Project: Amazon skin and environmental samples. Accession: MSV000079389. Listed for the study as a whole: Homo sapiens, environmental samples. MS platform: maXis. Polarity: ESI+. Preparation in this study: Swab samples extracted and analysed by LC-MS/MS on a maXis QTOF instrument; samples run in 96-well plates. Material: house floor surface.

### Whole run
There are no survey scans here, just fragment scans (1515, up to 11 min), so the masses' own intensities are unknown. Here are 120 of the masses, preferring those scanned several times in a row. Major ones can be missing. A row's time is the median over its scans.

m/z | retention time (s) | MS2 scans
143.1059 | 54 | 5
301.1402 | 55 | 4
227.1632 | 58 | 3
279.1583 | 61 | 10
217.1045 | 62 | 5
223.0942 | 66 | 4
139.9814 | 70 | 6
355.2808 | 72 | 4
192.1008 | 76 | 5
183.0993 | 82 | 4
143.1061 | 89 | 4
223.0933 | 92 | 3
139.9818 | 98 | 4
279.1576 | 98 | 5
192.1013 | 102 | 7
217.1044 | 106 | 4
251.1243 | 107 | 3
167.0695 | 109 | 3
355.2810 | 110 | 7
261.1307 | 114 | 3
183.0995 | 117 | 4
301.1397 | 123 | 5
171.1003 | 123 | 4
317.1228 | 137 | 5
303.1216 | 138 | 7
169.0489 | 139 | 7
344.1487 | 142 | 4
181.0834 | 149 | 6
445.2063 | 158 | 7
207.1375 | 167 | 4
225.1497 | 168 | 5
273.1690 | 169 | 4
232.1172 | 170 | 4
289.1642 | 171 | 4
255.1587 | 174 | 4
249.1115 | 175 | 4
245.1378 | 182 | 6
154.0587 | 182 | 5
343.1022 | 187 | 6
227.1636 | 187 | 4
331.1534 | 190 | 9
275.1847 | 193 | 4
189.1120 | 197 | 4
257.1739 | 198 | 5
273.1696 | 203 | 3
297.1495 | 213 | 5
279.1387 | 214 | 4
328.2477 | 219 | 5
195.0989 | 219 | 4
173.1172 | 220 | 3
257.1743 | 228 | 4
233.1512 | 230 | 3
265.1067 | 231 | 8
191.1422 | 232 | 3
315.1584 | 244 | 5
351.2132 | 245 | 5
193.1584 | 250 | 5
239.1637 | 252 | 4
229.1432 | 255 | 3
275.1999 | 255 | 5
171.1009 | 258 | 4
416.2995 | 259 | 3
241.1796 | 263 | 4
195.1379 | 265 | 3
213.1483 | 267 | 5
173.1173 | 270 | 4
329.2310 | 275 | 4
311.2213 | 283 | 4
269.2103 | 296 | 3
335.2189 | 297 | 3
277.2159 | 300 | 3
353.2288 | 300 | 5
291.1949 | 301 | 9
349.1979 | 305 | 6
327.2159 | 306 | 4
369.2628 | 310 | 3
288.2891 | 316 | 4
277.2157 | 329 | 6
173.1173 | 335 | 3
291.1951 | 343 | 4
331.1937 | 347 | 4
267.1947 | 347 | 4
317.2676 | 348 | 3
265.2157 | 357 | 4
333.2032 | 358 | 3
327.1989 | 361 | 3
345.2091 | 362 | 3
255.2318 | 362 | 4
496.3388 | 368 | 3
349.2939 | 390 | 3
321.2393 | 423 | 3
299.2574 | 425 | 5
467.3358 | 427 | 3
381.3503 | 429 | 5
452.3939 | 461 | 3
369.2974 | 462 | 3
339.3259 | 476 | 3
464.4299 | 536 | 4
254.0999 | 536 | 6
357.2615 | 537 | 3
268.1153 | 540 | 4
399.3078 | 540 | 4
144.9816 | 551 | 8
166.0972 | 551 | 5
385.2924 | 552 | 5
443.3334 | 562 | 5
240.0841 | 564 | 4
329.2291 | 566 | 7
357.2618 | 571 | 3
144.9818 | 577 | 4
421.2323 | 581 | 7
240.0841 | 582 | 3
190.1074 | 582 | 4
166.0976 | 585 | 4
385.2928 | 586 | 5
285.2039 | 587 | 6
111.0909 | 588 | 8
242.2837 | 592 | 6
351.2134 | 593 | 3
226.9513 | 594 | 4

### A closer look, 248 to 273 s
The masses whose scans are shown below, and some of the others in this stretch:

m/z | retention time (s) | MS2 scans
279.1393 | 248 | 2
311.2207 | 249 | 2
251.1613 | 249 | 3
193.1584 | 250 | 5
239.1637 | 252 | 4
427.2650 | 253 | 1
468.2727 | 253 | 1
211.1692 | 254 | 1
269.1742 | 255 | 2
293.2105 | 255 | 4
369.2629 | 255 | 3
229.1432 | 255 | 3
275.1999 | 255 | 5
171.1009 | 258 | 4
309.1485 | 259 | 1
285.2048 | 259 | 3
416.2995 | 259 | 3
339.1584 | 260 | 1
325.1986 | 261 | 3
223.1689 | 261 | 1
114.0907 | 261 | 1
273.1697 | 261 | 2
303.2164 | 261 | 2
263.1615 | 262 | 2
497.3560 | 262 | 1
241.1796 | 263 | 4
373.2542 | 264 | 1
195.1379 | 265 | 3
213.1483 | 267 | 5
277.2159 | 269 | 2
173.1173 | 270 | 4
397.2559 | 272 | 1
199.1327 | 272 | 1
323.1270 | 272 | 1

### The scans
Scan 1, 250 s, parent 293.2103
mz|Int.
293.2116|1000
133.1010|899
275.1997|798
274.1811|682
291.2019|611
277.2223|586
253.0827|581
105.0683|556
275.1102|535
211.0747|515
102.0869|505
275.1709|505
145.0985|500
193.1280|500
Mass differences fit H2O to 275.1997. Fragment formulas: 275.1997 C18H27O2+, 133.1010 C10H13+. Tentative composition C18H29O3+. Some main peaks are unassigned, so the spectrum may be mixed.

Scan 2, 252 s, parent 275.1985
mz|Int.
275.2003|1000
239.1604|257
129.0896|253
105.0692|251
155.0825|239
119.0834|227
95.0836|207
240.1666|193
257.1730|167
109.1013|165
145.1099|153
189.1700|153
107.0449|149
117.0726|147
Fragments: 109.1013 C8H13+, 105.0692 C8H9+. Tentative composition C16H28NaO2+. Some main peaks are unassigned, so the spectrum may be mixed.

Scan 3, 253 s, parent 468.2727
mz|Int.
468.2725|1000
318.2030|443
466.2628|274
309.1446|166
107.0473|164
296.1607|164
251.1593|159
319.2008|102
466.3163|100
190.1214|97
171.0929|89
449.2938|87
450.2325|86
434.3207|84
Not annotated.

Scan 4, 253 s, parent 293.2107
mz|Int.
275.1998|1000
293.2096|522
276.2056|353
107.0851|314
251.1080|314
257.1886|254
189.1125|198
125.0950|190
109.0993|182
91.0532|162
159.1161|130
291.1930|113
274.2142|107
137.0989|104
Ion formula C18H29O3+; adduct and structure open.

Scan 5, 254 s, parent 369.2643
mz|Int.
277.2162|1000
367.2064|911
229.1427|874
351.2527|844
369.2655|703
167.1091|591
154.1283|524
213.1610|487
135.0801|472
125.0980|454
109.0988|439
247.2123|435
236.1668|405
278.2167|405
Mass differences fit H2O to 351.2527. Fragments: 351.2527 C21H35O4+, 277.2162 C18H29O2+, 229.1427 C12H21O4+, 135.0801 C9H11O+. Tentative composition C21H37O5+. Some main peaks are unassigned, so the spectrum may be mixed.

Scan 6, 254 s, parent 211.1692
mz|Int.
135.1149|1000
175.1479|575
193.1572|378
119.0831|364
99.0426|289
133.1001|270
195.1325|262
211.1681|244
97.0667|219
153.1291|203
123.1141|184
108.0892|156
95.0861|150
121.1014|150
Mass differences fit H2O to 193.1572, 2 H2O to 175.1479. Ion formula C13H23O2+; adduct and structure open. Some main peaks are unassigned, so the spectrum may be mixed.

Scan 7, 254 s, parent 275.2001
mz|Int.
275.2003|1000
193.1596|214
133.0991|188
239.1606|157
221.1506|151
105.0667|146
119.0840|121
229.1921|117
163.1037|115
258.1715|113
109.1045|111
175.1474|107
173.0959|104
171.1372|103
Fragments: 193.1596 C13H21O+, 175.1474 C13H19+, 173.0959 C12H13O+, 171.1372 C10H19O2+. Tentative composition C18H27O2+.

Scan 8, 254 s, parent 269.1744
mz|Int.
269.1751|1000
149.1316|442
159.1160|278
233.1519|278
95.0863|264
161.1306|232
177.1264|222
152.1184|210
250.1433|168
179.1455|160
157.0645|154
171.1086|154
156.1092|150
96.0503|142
Mass differences fit 2 H2O to 233.1519. Fragments: 159.1160 C12H15+, 149.1316 C11H17+, 95.0863 C7H11+. Tentative composition C15H25O4+. Some main peaks are unassigned, so the spectrum may be mixed.

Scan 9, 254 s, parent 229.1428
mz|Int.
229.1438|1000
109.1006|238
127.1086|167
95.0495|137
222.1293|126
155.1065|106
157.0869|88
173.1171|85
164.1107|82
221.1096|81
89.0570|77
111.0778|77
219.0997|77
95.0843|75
Fragments: 155.1065 C9H15O2+, 109.1006 C8H13+, 95.0495 C6H7O+. Tentative composition C12H21O4+.

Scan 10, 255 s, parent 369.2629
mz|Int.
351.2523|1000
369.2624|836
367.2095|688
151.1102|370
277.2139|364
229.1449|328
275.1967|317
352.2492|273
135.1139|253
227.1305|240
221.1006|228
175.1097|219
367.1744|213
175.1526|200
Mass differences fit H2O to 351.2523. Assigned product ions: 351.2523 C21H35O4+, 229.1449 C12H21O4+. Tentative composition C21H37O5+. Some main peaks are unassigned, so the spectrum may be mixed.

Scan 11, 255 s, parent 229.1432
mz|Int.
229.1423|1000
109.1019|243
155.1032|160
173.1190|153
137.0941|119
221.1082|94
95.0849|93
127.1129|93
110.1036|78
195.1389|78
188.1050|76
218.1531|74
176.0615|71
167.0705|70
Peaks explained: 167.0705 C9H11O3+, 109.1019 C8H13+, 95.0849 C7H11+. Tentative composition C12H21O4+.

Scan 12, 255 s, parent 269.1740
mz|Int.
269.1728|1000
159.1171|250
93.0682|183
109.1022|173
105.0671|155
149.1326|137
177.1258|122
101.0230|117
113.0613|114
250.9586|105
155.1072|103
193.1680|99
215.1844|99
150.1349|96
Assigned ions: 159.1171 C12H15+, 155.1072 C9H15O2+, 149.1326 C11H17+, 109.1022 C8H13+, 101.0230 C4H5O3+. Tentative composition C15H25O4+.

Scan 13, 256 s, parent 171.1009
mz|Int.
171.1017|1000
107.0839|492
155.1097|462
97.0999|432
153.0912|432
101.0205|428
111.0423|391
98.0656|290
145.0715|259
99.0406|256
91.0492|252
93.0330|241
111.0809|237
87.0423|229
Mass differences fit H2O to 153.0912, CH2O2 + H2O to 107.0839, C2H2O3 to 97.0999. Fragments: 153.0912 C9H13O2+, 111.0809 C7H11O+, 93.0330 C6H5O+. Tentative composition C9H15O3+. Some main peaks are unassigned, so the spectrum may be mixed.

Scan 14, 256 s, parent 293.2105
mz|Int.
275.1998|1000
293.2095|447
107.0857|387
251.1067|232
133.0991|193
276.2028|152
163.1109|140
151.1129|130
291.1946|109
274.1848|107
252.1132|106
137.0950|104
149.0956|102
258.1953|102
Assigned ions: 275.1998 C18H27O2+, 163.1109 C11H15O+, 107.0857 C8H11+. Ion formula C18H29O3+; adduct and structure open.

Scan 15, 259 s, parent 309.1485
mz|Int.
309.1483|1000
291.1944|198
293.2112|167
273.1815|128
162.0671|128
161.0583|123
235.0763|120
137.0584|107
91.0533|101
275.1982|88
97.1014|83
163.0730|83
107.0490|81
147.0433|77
Fragment formulas: 235.0763 C16H11O2+, 107.0490 C7H7O+, 97.1014 C7H13+, 91.0533 C7H7+. Tentative composition C20H21O3+.

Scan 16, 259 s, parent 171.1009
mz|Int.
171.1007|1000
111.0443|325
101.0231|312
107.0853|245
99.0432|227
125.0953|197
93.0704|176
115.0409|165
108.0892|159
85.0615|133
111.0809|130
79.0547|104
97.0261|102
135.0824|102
Mass differences fit CH2O2 to 125.0953, CH2O2 + H2O to 107.0853. Ion formula C9H15O3+; adduct and structure open. A better scan would help confirm this.

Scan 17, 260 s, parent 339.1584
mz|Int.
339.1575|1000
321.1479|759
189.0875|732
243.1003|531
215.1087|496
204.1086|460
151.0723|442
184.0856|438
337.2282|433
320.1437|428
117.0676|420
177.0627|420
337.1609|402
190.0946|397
Mass differences fit H2O to 321.1479. Tentative composition C21H23O4+. A better scan would help confirm this. Some main peaks are unassigned, so the spectrum may be mixed.

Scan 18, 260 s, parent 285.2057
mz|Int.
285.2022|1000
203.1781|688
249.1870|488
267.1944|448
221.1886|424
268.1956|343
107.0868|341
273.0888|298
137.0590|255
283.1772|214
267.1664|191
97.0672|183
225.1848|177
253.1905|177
Mass differences fit H2O to 267.1944, C2H4O2 to 225.1848, CH2O2 + H2O to 221.1886.

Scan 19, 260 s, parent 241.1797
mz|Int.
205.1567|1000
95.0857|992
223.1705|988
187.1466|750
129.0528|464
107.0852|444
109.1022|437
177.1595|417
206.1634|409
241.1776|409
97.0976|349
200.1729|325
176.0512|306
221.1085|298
Mass differences fit 3 H2O to 187.1466. Assigned ions: 223.1705 C14H23O2+, 109.1022 C8H13+, 107.0852 C8H11+, 95.0857 C7H11+. Ion formula C14H25O3+; adduct and structure open. Some main peaks are unassigned, so the spectrum may be mixed.

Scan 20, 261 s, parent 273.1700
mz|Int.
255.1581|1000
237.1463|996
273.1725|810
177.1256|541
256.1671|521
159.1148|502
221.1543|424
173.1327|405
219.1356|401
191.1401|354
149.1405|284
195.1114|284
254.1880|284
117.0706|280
Mass differences fit H2O to 255.1581. By mass alone: 149.1405 C5H17N4O+.

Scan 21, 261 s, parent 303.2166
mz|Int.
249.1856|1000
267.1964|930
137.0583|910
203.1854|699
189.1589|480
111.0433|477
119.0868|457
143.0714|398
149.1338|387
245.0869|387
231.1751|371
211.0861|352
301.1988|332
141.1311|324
Mass differences fit 2 H2O to 267.1964, 3 H2O to 249.1856. Tentative composition C16H31O5+. This ion alone may not settle the call.

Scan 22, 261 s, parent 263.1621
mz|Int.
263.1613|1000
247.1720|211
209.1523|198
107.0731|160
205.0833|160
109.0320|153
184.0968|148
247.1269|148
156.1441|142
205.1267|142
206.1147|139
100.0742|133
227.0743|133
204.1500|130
Ion formula C14H24NaO3+; adduct and structure open. This ion alone may not settle the call. Some main peaks are unassigned, so the spectrum may be mixed.

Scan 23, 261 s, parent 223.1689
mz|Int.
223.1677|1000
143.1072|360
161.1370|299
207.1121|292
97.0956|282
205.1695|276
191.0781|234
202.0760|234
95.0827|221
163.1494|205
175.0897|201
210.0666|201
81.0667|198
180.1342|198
Tentative composition C14H23O2+. Some main peaks are unassigned, so the spectrum may be mixed.

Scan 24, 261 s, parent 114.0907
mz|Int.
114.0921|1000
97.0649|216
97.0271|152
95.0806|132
Mass differences fit NH3 to 97.0649. Tentative composition C6H12NO+. A better scan would help confirm this.

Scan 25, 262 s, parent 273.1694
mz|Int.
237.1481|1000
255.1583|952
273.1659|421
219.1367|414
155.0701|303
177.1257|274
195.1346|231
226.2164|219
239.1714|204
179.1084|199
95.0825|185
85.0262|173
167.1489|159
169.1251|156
Mass differences fit H2O to 255.1583, 2 H2O to 237.1481, 3 H2O to 219.1367. Assigned product ions: 255.1583 C14H23O4+, 237.1481 C14H21O3+, 219.1367 C14H19O2+. Tentative composition C14H25O5+.

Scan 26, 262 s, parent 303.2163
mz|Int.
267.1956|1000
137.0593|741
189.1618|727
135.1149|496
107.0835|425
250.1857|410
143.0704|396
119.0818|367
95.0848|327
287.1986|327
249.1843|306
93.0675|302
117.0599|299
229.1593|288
Mass differences fit 2 H2O to 267.1956, 3 H2O to 249.1843. Peaks explained: 267.1956 C16H27O3+, 143.0704 C7H11O3+, 137.0593 C8H9O2+, 95.0848 C7H11+. Tentative composition C16H31O5+. Some main peaks are unassigned, so the spectrum may be mixed.

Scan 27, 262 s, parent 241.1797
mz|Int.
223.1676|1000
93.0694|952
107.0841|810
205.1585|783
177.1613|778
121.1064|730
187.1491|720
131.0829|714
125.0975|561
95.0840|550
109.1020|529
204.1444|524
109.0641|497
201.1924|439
Mass differences fit 2 H2O to 205.1585. Assigned ions: 205.1585 C14H21O+, 187.1491 C14H19+, 109.1020 C8H13+, 93.0694 C7H9+. Ion formula C14H25O3+; adduct and structure open. Some main peaks are unassigned, so the spectrum may be mixed.

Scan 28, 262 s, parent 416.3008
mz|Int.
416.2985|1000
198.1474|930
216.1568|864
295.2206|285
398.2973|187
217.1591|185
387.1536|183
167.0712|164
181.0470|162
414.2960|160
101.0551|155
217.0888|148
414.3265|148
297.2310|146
Tentative composition C22H42NO6+. The call may need more than this one scan.

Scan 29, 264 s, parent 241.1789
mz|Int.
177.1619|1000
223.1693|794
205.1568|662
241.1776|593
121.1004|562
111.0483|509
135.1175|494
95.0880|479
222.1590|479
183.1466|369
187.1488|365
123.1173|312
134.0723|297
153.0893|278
Mass differences fit 2 H2O to 205.1568, CH2O2 + H2O to 177.1619. By mass alone: 135.1175 C10H15+, 123.1173 C9H15+, 121.1004 C9H13+.

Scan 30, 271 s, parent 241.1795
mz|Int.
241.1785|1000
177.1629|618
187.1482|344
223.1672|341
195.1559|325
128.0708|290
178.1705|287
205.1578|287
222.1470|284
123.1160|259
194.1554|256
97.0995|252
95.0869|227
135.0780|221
Mass differences fit 2 H2O to 205.1578, 3 H2O to 187.1482, CH2O2 + H2O to 177.1629. Peaks explained: 205.1578 C14H21O+, 187.1482 C14H19+, 177.1629 C13H21+, 123.1160 C9H15+. Tentative composition C14H25O3+. Some main peaks are unassigned, so the spectrum may be mixed.

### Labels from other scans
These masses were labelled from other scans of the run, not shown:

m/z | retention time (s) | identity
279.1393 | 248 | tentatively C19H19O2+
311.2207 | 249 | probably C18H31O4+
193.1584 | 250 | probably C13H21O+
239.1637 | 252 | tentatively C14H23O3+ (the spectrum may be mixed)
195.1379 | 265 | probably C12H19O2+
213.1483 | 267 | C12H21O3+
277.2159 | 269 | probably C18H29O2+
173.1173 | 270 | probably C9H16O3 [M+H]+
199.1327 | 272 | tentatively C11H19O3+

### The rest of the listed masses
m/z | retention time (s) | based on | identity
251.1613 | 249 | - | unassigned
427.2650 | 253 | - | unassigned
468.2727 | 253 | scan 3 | unassigned
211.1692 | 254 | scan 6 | probably C13H23O2+ (the spectrum may be mixed)
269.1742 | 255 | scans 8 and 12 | tentatively C15H25O4+ (the spectrum may be mixed)
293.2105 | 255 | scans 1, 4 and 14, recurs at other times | tentatively C18H29O3+ (the spectrum may be mixed) (perhaps background, or a peak's tail)
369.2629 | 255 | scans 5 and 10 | tentatively C21H37O5+ (the spectrum may be mixed)
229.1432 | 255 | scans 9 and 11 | tentatively C12H21O4+
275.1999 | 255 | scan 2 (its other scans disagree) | tentatively C16H28NaO2+ (the spectrum may be mixed)
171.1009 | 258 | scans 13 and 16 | tentatively C9H15O3+ (the spectrum may be mixed)
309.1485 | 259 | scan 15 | tentatively C20H21O3+
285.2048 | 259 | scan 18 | unassigned
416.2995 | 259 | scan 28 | tentatively C22H42NO6+
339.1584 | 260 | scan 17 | tentatively C21H23O4+ (the spectrum may be mixed)
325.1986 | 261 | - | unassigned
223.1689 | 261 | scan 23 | tentatively C14H23O2+ (the spectrum may be mixed)
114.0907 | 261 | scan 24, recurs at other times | tentatively C6H12NO+ (perhaps background, or a peak's tail)
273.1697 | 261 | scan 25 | tentatively C14H25O5+
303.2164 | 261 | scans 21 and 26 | tentatively C16H31O5+
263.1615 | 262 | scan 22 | probably C14H24NaO3+ (the spectrum may be mixed)
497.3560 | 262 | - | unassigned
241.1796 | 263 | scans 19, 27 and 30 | probably C14H25O3+ (the spectrum may be mixed)
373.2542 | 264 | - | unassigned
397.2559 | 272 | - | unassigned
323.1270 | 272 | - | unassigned